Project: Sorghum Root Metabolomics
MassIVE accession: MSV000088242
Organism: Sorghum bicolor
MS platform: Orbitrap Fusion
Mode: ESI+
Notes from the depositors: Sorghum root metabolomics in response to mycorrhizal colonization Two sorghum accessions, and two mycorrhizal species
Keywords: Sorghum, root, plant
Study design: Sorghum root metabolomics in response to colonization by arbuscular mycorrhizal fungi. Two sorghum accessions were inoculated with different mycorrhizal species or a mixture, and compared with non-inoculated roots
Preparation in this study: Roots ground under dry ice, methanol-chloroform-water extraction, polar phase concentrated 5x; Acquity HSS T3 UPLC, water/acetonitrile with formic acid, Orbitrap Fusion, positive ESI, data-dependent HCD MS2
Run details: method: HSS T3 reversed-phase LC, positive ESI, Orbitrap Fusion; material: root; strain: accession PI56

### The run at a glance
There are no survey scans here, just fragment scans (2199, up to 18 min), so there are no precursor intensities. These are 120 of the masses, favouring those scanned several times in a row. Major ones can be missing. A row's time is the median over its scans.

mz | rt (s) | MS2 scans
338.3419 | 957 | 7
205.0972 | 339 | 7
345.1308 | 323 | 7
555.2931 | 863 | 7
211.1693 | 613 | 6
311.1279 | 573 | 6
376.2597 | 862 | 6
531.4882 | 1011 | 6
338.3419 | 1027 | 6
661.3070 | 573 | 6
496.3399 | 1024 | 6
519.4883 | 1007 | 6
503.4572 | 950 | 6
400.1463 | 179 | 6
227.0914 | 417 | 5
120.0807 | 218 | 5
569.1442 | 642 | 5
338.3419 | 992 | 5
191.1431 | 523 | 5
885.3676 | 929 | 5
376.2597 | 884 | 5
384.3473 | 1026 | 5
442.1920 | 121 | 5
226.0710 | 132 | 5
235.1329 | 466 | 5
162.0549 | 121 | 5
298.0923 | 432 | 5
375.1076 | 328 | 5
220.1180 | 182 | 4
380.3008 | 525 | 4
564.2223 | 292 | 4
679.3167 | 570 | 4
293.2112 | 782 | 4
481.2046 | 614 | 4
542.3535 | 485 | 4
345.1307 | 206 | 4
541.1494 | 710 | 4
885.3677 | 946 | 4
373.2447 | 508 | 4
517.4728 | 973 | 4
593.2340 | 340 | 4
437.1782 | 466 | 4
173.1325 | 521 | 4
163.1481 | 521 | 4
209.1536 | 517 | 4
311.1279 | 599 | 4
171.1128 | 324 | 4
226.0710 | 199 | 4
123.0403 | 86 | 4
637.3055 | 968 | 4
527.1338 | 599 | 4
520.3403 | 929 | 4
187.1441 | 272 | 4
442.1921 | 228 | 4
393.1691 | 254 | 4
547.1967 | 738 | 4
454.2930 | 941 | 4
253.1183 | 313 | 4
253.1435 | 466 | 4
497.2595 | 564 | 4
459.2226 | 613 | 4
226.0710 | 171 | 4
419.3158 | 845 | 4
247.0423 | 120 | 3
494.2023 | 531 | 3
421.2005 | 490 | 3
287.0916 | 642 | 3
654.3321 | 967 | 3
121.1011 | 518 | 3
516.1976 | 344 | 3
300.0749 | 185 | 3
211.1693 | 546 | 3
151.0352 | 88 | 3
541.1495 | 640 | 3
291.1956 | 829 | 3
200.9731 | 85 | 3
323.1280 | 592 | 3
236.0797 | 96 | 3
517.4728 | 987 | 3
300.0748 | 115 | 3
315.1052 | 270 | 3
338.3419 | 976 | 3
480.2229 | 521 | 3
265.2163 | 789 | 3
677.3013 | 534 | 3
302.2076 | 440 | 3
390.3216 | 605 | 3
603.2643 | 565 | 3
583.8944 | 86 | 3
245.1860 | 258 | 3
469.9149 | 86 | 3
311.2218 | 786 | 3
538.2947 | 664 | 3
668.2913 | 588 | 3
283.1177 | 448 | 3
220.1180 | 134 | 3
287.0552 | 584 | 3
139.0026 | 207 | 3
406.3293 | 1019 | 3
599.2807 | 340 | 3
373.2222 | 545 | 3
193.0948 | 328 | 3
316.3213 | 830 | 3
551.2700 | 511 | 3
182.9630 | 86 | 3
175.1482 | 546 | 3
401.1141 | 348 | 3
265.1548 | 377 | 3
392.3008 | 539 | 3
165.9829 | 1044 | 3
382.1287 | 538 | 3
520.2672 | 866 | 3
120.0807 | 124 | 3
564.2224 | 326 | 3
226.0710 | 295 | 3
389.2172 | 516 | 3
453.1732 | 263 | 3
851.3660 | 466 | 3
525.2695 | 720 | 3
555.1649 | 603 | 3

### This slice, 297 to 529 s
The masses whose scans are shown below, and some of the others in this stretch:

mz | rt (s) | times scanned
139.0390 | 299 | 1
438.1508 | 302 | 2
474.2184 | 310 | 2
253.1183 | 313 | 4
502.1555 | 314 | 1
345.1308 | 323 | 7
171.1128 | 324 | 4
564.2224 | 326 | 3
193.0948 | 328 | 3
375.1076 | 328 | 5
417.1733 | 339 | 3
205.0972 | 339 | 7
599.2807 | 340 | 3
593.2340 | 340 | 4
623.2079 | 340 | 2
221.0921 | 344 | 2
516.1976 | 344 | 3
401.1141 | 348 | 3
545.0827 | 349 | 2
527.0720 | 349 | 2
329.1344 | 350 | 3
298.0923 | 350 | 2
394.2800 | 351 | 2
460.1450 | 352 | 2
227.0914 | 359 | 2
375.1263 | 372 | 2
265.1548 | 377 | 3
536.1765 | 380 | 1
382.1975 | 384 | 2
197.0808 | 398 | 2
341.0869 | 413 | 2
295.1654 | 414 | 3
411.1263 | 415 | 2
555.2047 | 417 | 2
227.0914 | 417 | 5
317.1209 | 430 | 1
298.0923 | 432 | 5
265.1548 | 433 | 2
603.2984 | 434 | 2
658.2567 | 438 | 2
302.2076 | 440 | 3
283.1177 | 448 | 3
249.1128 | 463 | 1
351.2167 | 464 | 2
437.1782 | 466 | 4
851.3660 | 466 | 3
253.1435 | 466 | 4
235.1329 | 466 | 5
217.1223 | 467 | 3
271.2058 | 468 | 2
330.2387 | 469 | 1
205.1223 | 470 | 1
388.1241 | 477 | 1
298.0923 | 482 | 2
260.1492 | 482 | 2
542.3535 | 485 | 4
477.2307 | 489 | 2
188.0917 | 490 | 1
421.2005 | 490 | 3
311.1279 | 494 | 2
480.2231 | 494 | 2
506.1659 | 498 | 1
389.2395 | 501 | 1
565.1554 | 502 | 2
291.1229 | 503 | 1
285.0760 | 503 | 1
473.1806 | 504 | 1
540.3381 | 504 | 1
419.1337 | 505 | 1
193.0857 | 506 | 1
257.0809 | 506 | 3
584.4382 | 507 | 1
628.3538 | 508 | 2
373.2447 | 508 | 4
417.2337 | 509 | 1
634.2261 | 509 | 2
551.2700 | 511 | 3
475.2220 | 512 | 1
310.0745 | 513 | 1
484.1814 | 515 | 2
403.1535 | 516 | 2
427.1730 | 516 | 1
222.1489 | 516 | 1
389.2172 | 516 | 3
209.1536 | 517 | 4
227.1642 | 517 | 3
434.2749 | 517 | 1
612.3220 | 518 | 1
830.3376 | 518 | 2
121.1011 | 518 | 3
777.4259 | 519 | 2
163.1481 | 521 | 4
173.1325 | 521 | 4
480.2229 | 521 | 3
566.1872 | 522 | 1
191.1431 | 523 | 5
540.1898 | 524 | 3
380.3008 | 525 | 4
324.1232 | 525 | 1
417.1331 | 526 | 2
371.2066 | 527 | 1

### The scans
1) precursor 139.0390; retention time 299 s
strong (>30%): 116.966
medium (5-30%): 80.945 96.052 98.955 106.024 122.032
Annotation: Ion formula C7H7O3+; adduct and structure open. A better scan would help confirm this. Some main peaks are unassigned, so the spectrum may be mixed.

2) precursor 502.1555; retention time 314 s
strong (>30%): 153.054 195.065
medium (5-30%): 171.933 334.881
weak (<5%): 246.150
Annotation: Ranked ion formulas (unconfirmed): C21H28NO13+, score 0.81. The first would be C21H24O13 as [M+NH4]+. Under C21H28NO13+: assigned ions: 195.065 C10H11O4+, 153.054 C8H9O3+.

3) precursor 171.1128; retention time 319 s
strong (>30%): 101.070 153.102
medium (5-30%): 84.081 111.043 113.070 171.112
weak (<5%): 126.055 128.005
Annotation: Ion formula C8H15N2O2+; adduct and structure open. (p = 1.00).
Fragment ions: m/z 171.112 C8H15N2O2+ (precursor); m/z 153.102 C8H13N2O+ loss of H2O; m/z 126.055 C6H8NO2+ loss of C2H7N; m/z 113.070 C5H9N2O+ loss of C3H6O; m/z 101.070 C4H9N2O+ loss of C4H6O; m/z 84.081 C5H10N+ loss of C3H5NO2

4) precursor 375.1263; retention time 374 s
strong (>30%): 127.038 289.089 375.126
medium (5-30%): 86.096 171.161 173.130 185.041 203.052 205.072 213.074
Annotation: Ion C14H24NaO10+, likely [M+Na]+ of C14H24O10; structure open. (p = 0.96).
Fragment ions: m/z 375.126 C14H24NaO10+ (precursor); m/z 289.089 C10H18NaO8+ loss of C4H6O2; m/z 213.074 C8H14NaO5+ loss of C6H10O5; m/z 203.052 C6H12NaO6+ loss of C8H12O4; m/z 185.041 C6H10NaO5+ loss of C8H14O5; m/z 127.038 C6H7O3+

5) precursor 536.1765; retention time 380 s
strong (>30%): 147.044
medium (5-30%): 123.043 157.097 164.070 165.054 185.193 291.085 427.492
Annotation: Ion formula C25H30NO12+; adduct and structure open. (p = 0.99).
Fragment ions: m/z 291.085 C15H15O6+; m/z 165.054 C9H9O3+; m/z 164.070 C9H10NO2+; m/z 147.044 C9H7O2+; m/z 123.043 C7H7O2+

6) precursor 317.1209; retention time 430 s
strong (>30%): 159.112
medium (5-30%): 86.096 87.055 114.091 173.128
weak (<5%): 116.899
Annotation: Fragments with one fitting formula: 159.112 C7H15N2O2+, 114.091 C6H12NO+, 87.055 C3H7N2O+, 86.096 C5H12N+.

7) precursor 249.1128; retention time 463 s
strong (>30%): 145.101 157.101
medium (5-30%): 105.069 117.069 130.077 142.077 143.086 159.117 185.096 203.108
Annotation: Ion C14H17O4+, likely [M+H]+ of C14H16O4; structure open. (p = 0.72).
Fragment ions: m/z 185.096 C13H13O+ loss of CH2O2 + H2O; m/z 159.117 C12H15+ loss of C2H2O4; m/z 157.101 C12H13+ loss of C2H4O4; m/z 145.101 C11H13+ loss of C3H4O4; m/z 143.086 C11H11+ loss of C3H6O4; m/z 142.077 C11H10+•; m/z 130.077 C10H10+•; m/z 117.069 C9H9+ loss of C5H8O4; m/z 105.069 C8H9+ loss of C6H8O4

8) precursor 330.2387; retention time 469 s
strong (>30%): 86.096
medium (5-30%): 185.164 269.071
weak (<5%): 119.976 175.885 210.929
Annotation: Ion formula C16H32N3O4+; adduct and structure open. (p = 0.93).
Fragment ions: m/z 185.164 C10H21N2O+ loss of C6H11NO3; m/z 86.096 C5H12N+
Ranked candidates for C16H31N3O4 [M+H]+: 0.18 CCCCC(CN(O)C=O)C(=O)NC(C(=O)N(C)C)C(C)(C)C; 0.11 Leu-Val-Val, CC(C)CC(N)C(=O)NC(C(=O)NC(C(=O)O)C(C)C)C(C)C; 0.09 Ile-Val-Val, CCC(C)C(N)C(=O)NC(C(=O)NC(C(=O)O)C(C)C)C(C)C; 0.06 Val-Ile-Val, CCC(C)C(NC(=O)C(N)C(C)C)C(=O)NC(C(=O)O)C(C)C; 0.56 not listed

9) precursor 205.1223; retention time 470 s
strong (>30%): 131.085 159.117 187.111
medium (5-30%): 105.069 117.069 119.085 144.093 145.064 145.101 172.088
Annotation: Ion formula C13H17O2+; adduct and structure open. (p = 1.00).
Fragment ions: m/z 187.111 C13H15O+ loss of H2O; m/z 172.088 C12H12O+•; m/z 159.117 C12H15+ loss of CH2O2; m/z 145.101 C11H13+ loss of C2H4O2; m/z 145.064 C10H9O+ loss of C3H8O; m/z 144.093 C11H12+•; m/z 131.085 C10H11+ loss of C3H6O2; m/z 119.085 C9H11+ loss of C4H6O2; m/z 117.069 C9H9+ loss of C4H8O2; m/z 105.069 C8H9+ loss of C5H8O2

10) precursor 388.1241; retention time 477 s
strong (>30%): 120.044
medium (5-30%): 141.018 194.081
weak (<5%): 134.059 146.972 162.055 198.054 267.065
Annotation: Ion formula C16H22NO10+; adduct and structure open. (p = 0.98).
Fragment ions: m/z 198.054 C12H8NO2+; m/z 194.081 C10H12NO3+ loss of C6H10O7; m/z 141.018 C6H5O4+; m/z 120.044 C7H6NO+

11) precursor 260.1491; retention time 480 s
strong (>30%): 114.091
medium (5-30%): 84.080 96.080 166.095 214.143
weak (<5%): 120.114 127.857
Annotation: Ion C12H22NO5+, likely [M+H]+ of C12H21NO5; structure open. (p = 0.97).
Fragment ions: m/z 214.143 C11H20NO3+ loss of CH2O2; m/z 114.091 C6H12NO+ loss of C6H10O4; m/z 96.080 C6H10N+ loss of C6H12O5; m/z 84.080 C5H10N+ loss of C7H12O5
Ranked candidates for C12H21NO5 [M+H]+: 0.46 6-(5-carboxypentylamino)-6-oxohexanoic acid, O=C(O)CCCCCNC(=O)CCCCC(=O)O; 0.07 6-(6-aminohexanoyloxy)-6-oxohexanoic acid, NCCCCCC(=O)OC(=O)CCCCC(=O)O; 0.47 not listed

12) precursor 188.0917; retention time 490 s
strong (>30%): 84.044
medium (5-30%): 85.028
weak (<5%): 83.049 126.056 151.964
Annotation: Ion C8H14NO4+, likely [M+H]+ of C8H13NO4; structure open. (p = 0.92).
Fragment ions: m/z 85.028 C4H5O2+ loss of C4H9NO2; m/z 84.044 C4H6NO+ loss of C4H8O3

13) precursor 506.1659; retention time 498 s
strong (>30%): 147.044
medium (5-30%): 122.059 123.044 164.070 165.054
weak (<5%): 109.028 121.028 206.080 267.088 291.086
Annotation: Ion formula C24H28NO11+; adduct and structure open. (p = 0.99).
Fragment ions: m/z 206.080 C11H12NO3+; m/z 165.054 C9H9O3+; m/z 164.070 C9H10NO2+; m/z 147.044 C9H7O2+; m/z 123.044 C7H7O2+; m/z 122.059 C7H8NO+

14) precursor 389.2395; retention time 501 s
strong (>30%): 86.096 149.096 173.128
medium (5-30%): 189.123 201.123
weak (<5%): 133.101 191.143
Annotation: Ion C17H33N4O6+, likely [M+H]+ of C17H32N4O6; structure open. (p = 0.78). Likely class: Polypeptides.
Fragment ions: m/z 201.123 C9H17N2O3+ loss of C8H16N2O3; m/z 189.123 C8H17N2O3+; m/z 173.128 C8H17N2O2+; m/z 149.096 C10H13O+; m/z 86.096 C5H12N+

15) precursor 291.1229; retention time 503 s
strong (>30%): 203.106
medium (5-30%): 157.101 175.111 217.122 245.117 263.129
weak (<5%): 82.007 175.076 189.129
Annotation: Ion C16H19O5+, likely [M+H]+ of C16H18O5; structure open. (p = 0.75).
Fragment ions: m/z 245.117 C15H17O3+ loss of CH2O2; m/z 217.122 C14H17O2+ loss of C2H2O3; m/z 203.106 C13H15O2+ loss of C3H4O3; m/z 175.111 C12H15O+ loss of C4H4O4; m/z 175.076 C11H11O2+ loss of C5H8O3; m/z 157.101 C12H13+ loss of C4H6O5
Ranked candidates for C16H18O5 [M+H]+: 0.17 Oidiolactone L, CC12CCCC3(C)c4cc(=O)occ4C(O)C(OC1=O)C23; 0.06 CC=CC12C(=O)OC3(C)OC4(C)OC(=O)C(=CC1C)C4C32; 0.77 not listed

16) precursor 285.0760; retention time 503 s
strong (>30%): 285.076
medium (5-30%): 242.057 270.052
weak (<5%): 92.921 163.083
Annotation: Ion formula C16H13O5+; adduct and structure open. (p = 0.97).
Fragment ions: m/z 285.076 C16H13O5+ (precursor); m/z 270.052 C15H10O5+•; m/z 242.057 C14H10O4+•
Ranked candidates for C16H13O5 [M]+: 0.21 2-(3-hydroxy-4-methoxyphenyl)chromenylium-5,7-diol, COc1ccc(-c2ccc3c(O)cc(O)cc3[o+]2)cc1O; 0.79 not listed

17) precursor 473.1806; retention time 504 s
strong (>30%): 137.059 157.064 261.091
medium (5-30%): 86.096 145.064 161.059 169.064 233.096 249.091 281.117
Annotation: Fragments with one fitting formula: 137.059 C8H9O2+, 86.096 C5H12N+.

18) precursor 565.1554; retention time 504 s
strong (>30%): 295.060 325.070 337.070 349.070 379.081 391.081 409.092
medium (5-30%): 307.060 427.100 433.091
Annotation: Ion formula C26H29O14+; adduct and structure open.

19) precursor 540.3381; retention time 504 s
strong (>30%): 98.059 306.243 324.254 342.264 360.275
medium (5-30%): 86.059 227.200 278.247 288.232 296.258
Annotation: Ion formula probably C25H50NO11+.

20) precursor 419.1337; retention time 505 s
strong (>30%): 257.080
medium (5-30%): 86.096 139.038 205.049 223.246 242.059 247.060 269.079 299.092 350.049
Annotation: Neutral losses: C6H10O5 to 257.080. Fragments with one fitting formula: 139.038 C7H7O3+, 86.096 C5H12N+.

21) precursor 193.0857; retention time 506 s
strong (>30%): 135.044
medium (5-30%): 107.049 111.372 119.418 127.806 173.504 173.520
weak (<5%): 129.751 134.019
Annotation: Ion C11H13O3+, likely [M+H]+ of C11H12O3; structure open. (p = 0.94).
Fragment ions: m/z 135.044 C8H7O2+ loss of C3H6O; m/z 107.049 C7H7O+ loss of C4H6O2
Ranked candidates for C11H12O3 [M+H]+: 0.34 Piperonyl acetone, CC(=O)CCc1ccc2c(c1)OCO2; 0.05 Helional, CC(C=O)Cc1ccc2c(c1)OCO2; 0.61 not listed

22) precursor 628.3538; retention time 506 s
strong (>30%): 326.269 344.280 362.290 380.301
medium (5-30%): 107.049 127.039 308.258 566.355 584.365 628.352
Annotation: Ion formula probably C28H54NO14+.

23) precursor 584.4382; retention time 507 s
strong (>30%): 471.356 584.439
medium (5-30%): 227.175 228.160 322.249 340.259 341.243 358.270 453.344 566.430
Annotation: [M+H]+ of C30H57N5O6, probably NCCCCCC(=O)NCCCCCC(=O)NCCCCCC(=O)NCCCCCC(=O)NCCCCCC(=O)O. (p = 0.73).
Fragment ions: m/z 584.439 C30H58N5O6+ (precursor); m/z 471.356 C29H47N2O3+; m/z 341.243 C18H33N2O4+ (piece *CCCCCC(=O)NCCCCCC(=O)NCCCCCC(=O)O); m/z 340.259 C18H34N3O3+ (piece *C(=O)CCCCCNC(=O)CCCCCNC(=O)CCCCCN); m/z 322.249 C20H34O3+•; m/z 228.160 C12H22NO3+ (piece *CCCCCC(=O)NCCCCCC(=O)O); m/z 227.175 C12H23N2O2+ (piece *C(=O)CCCCCNC(=O)CCCCCN)
Ranked candidates for C30H57N5O6 [M+H]+: 0.73 NCCCCCC(=O)NCCCCCC(=O)NCCCCCC(=O)NCCCCCC(=O)NCCCCCC(=O)O; 0.27 not listed

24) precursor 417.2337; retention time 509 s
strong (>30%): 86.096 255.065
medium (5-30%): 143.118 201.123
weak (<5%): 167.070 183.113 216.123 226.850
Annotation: Fragments with one fitting formula: 143.118 C7H15N2O+, 86.096 C5H12N+.

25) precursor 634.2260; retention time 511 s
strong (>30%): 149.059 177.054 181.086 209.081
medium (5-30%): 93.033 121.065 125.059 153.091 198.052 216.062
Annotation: Ranked ion formulas (unconfirmed): C32H37NNaO11+, score 0.39. Fragments with one fitting formula: 153.091 C9H13O2+, 125.059 C7H9O2+, 121.065 C8H9O+, 93.033 C6H5O+.

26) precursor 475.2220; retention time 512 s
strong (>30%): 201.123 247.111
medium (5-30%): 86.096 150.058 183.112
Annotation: Ion formula C20H35N4O7S+; adduct and structure open. (p = 0.99). Likely class: Polypeptides.
Fragment ions: m/z 201.123 C9H17N2O3+; m/z 183.112 C9H15N2O2+; m/z 150.058 C5H12NO2S+; m/z 86.096 C5H12N+

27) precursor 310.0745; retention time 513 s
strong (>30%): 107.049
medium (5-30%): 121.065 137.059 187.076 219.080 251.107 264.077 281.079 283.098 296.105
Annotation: Ranked ion formulas (unconfirmed): C14H16NO5S+, score 0.19. Fragments with one fitting formula: 137.059 C8H9O2+, 121.065 C8H9O+, 107.049 C7H7O+.

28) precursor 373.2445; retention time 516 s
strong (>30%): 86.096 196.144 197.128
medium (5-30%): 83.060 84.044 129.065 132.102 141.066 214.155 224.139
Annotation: Ion C17H33N4O5+, likely [M+H]+ of C17H32N4O5; structure open. (p = 1.00). Likely class: Carboxylic acids and derivatives.
Fragment ions: m/z 224.139 C11H18N3O2+ loss of C6H15NO3; m/z 214.155 C10H20N3O2+ loss of C7H13NO3; m/z 197.128 C10H17N2O2+ loss of C7H16N2O3; m/z 196.144 C10H18N3O+ loss of C7H15NO4; m/z 141.066 C6H9N2O2+; m/z 132.102 C6H14NO2+; m/z 129.065 C5H9N2O2+; m/z 86.096 C5H12N+; m/z 84.044 C4H6NO+; m/z 83.060 C4H7N2+
Ranked candidates for C17H32N4O5 [M+H]+: 0.13 Gln-Ile-Leu, CCC(C)C(NC(=O)C(N)CCC(N)=O)C(=O)NC(CC(C)C)C(=O)O; 0.12 Gln-Leu-Leu, CC(C)CC(NC(=O)C(CC(C)C)NC(=O)C(N)CCC(N)=O)C(=O)O; 0.08 Gln-Leu-Ile, CCC(C)C(NC(=O)C(CC(C)C)NC(=O)C(N)CCC(N)=O)C(=O)O; 0.06 Gln-Ile-Ile, CCC(C)C(NC(=O)C(NC(=O)C(N)CCC(N)=O)C(C)CC)C(=O)O; 0.61 not listed

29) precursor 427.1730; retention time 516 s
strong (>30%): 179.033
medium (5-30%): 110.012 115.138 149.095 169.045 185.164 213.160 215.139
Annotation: Ion C19H32KO8+, likely [M+K]+ of C19H32O8; structure open. Another ion of the same compound would help confirm this. (p = 0.88).
Fragment ions: m/z 179.033 C9H7O4+; m/z 149.095 C10H13O+

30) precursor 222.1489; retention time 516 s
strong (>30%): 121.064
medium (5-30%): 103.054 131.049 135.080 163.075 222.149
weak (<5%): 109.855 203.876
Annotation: [M]+ of C13H20NO2, probably [(2S)-1-methoxy-1-oxo-3-phenylpropan-2-yl]-trimethylazanium, COC(=O)C(Cc1ccccc1)[N+](C)(C)C. (p = 0.72).
Fragment ions: m/z 222.149 C13H20NO2+ (precursor); m/z 163.075 C10H11O2+ (piece *C(Cc1ccccc1)C(=O)OC); m/z 135.080 C9H11O+ loss of C4H9NO; m/z 121.064 C8H9O+ loss of C5H11NO; m/z 103.054 C8H7+ loss of C5H13NO2
Ranked candidates for C13H20NO2 [M]+: 0.72 [(2S)-1-methoxy-1-oxo-3-phenylpropan-2-yl]-trimethylazanium, COC(=O)C(Cc1ccccc1)[N+](C)(C)C; 0.28 not listed

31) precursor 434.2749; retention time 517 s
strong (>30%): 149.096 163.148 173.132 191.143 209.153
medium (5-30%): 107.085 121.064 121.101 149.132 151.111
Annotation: Ion C21H40NO8+, likely [M+NH4]+ of C21H36O8; structure open. (p = 0.94).
Fragment ions: m/z 209.153 C13H21O2+; m/z 191.143 C13H19O+; m/z 173.132 C13H17+; m/z 163.148 C12H19+; m/z 151.111 C10H15O+; m/z 149.132 C11H17+; m/z 149.096 C10H13O+; m/z 121.101 C9H13+; m/z 121.064 C8H9O+; m/z 107.085 C8H11+

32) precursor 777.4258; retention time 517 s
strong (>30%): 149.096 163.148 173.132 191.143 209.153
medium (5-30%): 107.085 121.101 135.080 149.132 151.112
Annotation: Fragments with one fitting formula: 163.148 C12H19+, 151.112 C10H15O+, 149.132 C11H17+, 149.096 C10H13O+, 135.080 C9H11O+, 121.101 C9H13+, 107.085 C8H11+.

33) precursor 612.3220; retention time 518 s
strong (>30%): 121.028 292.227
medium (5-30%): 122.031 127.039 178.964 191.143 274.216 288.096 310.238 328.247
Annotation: Fragments with one fitting formula: 127.039 C6H7O3+.

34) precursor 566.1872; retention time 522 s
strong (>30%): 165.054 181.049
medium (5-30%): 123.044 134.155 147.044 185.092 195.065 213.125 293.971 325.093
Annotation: Ion formula C26H32NO13+; adduct and structure open. (p = 0.95).
Fragment ions: m/z 293.971 C7H4NO12+; m/z 195.065 C10H11O4+; m/z 181.049 C9H9O4+; m/z 165.054 C9H9O3+; m/z 147.044 C9H7O2+; m/z 123.044 C7H7O2+

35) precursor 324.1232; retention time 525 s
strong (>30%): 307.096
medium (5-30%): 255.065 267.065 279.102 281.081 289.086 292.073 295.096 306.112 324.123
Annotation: Ion formula C19H18NO4+; adduct and structure open. (p = 1.00).
Fragment ions: m/z 324.123 C19H18NO4+ (precursor); m/z 307.096 C19H15O4+ loss of NH3; m/z 306.112 C19H16NO3+ loss of H2O; m/z 295.096 C18H15O4+ loss of CH3N; m/z 289.086 C19H13O3+ loss of H2O + NH3; m/z 281.081 C17H13O4+ loss of C2H5N; m/z 279.102 C18H15O3+ loss of CH3NO; m/z 267.065 C16H11O4+ loss of C3H7N; m/z 255.065 C15H11O4+ loss of C4H7N

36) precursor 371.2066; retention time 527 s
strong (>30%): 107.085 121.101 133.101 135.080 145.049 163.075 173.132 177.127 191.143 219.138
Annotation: Ion C19H31O7+, likely [M+H]+ of C19H30O7; structure open. (p = 0.91).
Fragment ions: m/z 219.138 C14H19O2+ loss of C5H12O5; m/z 191.143 C13H19O+ loss of C6H12O6; m/z 177.127 C12H17O+ loss of C7H14O6; m/z 173.132 C13H17+ loss of C6H14O7; m/z 163.075 C10H11O2+; m/z 145.049 C6H9O4+; m/z 135.080 C9H11O+; m/z 133.101 C10H13+; m/z 121.101 C9H13+; m/z 107.085 C8H11+

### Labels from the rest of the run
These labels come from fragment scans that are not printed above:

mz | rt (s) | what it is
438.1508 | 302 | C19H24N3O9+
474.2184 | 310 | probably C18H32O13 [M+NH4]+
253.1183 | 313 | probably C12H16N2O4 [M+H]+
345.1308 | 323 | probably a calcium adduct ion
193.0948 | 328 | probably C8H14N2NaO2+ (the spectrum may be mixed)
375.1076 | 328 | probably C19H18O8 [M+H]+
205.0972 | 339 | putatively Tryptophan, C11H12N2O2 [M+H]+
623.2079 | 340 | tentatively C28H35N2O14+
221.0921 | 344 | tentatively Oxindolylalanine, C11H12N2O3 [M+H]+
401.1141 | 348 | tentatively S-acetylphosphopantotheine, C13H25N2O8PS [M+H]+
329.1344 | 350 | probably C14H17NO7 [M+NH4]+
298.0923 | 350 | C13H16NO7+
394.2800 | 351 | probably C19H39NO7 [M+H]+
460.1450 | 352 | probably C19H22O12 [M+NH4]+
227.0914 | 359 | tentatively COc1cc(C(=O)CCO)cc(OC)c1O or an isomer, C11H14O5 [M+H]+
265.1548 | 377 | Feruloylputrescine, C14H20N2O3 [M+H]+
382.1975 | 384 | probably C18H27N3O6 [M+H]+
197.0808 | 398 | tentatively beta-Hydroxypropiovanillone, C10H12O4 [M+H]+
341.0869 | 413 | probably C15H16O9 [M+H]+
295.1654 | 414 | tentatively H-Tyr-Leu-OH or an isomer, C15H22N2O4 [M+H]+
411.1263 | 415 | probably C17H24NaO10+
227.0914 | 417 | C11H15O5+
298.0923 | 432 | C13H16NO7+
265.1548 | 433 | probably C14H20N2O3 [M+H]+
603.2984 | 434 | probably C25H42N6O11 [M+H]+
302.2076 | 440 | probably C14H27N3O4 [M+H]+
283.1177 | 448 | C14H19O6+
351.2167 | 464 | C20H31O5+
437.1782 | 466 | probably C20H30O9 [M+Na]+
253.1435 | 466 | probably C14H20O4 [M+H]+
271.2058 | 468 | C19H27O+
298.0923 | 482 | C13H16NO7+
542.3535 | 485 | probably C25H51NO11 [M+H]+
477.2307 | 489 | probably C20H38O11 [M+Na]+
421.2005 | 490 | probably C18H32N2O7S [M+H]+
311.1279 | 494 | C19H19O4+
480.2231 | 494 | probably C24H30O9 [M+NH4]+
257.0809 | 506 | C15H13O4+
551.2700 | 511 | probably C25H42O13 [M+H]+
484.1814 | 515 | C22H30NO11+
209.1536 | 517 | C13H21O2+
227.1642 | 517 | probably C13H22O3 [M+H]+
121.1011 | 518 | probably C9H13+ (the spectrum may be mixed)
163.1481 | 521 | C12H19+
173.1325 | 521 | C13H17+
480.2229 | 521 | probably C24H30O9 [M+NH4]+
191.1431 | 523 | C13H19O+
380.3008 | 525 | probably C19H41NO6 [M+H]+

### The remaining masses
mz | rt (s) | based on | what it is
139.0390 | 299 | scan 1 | probably C7H7O3+ (the spectrum may be mixed)
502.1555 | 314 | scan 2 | unknown
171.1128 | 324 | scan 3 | C8H15N2O2+
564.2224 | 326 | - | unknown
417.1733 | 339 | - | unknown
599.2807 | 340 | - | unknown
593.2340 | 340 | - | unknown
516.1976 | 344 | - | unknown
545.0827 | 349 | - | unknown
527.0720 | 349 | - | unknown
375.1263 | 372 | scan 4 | probably C14H24O10 [M+Na]+
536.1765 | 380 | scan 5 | C25H30NO12+
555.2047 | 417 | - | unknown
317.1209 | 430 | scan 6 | unknown
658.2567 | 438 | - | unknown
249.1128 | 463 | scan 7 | probably C14H16O4 [M+H]+
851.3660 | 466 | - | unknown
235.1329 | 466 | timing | probably [M+H-H2O]+ of the molecule that gives 253.1435 (C14H20O4)
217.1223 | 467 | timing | probably [M+H-2H2O]+ of the molecule that gives 253.1435 (C14H20O4)
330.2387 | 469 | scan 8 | C16H32N3O4+
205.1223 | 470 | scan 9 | C13H17O2+
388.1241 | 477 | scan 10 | C16H22NO10+
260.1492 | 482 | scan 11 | probably C12H21NO5 [M+H]+
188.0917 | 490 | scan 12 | probably C8H13NO4 [M+H]+
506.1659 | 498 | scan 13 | C24H28NO11+
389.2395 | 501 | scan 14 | probably C17H32N4O6 [M+H]+
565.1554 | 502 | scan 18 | probably C26H29O14+
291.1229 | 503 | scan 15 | probably C16H18O5 [M+H]+
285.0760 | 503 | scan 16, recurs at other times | C16H13O5+ (perhaps background, or a peak's tail)
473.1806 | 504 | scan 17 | unknown
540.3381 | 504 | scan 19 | tentatively C25H50NO11+
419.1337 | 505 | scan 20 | unknown
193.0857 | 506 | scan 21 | probably C11H12O3 [M+H]+
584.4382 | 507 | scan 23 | likely NCCCCCC(=O)NCCCCCC(=O)NCCCCCC(=O)NCCCCCC(=O)NCCCCCC(=O)O, C30H57N5O6 [M+H]+, usually a lab contaminant
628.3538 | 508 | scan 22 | tentatively C28H54NO14+
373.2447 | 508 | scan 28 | probably C17H32N4O5 [M+H]+
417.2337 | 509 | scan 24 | unknown
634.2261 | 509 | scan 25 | unknown
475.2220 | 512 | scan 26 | C20H35N4O7S+
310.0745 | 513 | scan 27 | unknown
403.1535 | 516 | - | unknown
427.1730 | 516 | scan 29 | probably C19H32O8 [M+K]+
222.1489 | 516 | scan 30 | likely [(2S)-1-methoxy-1-oxo-3-phenylpropan-2-yl]-trimethylazanium, C13H20NO2 [M]+
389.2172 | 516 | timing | probably [M+H]+ of the molecule that gives 427.1730 (C19H32O8)
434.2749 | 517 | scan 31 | probably C21H36O8 [M+NH4]+
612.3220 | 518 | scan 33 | unknown
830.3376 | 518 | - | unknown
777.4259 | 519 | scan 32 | unknown
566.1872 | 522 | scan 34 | C26H32NO13+
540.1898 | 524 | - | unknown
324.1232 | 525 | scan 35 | C19H18NO4+
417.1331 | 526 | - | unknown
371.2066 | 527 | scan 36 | probably C19H30O7 [M+H]+

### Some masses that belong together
- At 466 s, 3 masses probably come from one molecule, C14H20O4: 253.1435 [M+H]+, 235.1329 [M+H-H2O]+ and 217.1223 [M+H-2H2O]+.
- At 516 s, 2 masses probably come from one molecule, C19H32O8: 427.1730 [M+K]+ and 389.2172 [M+H]+.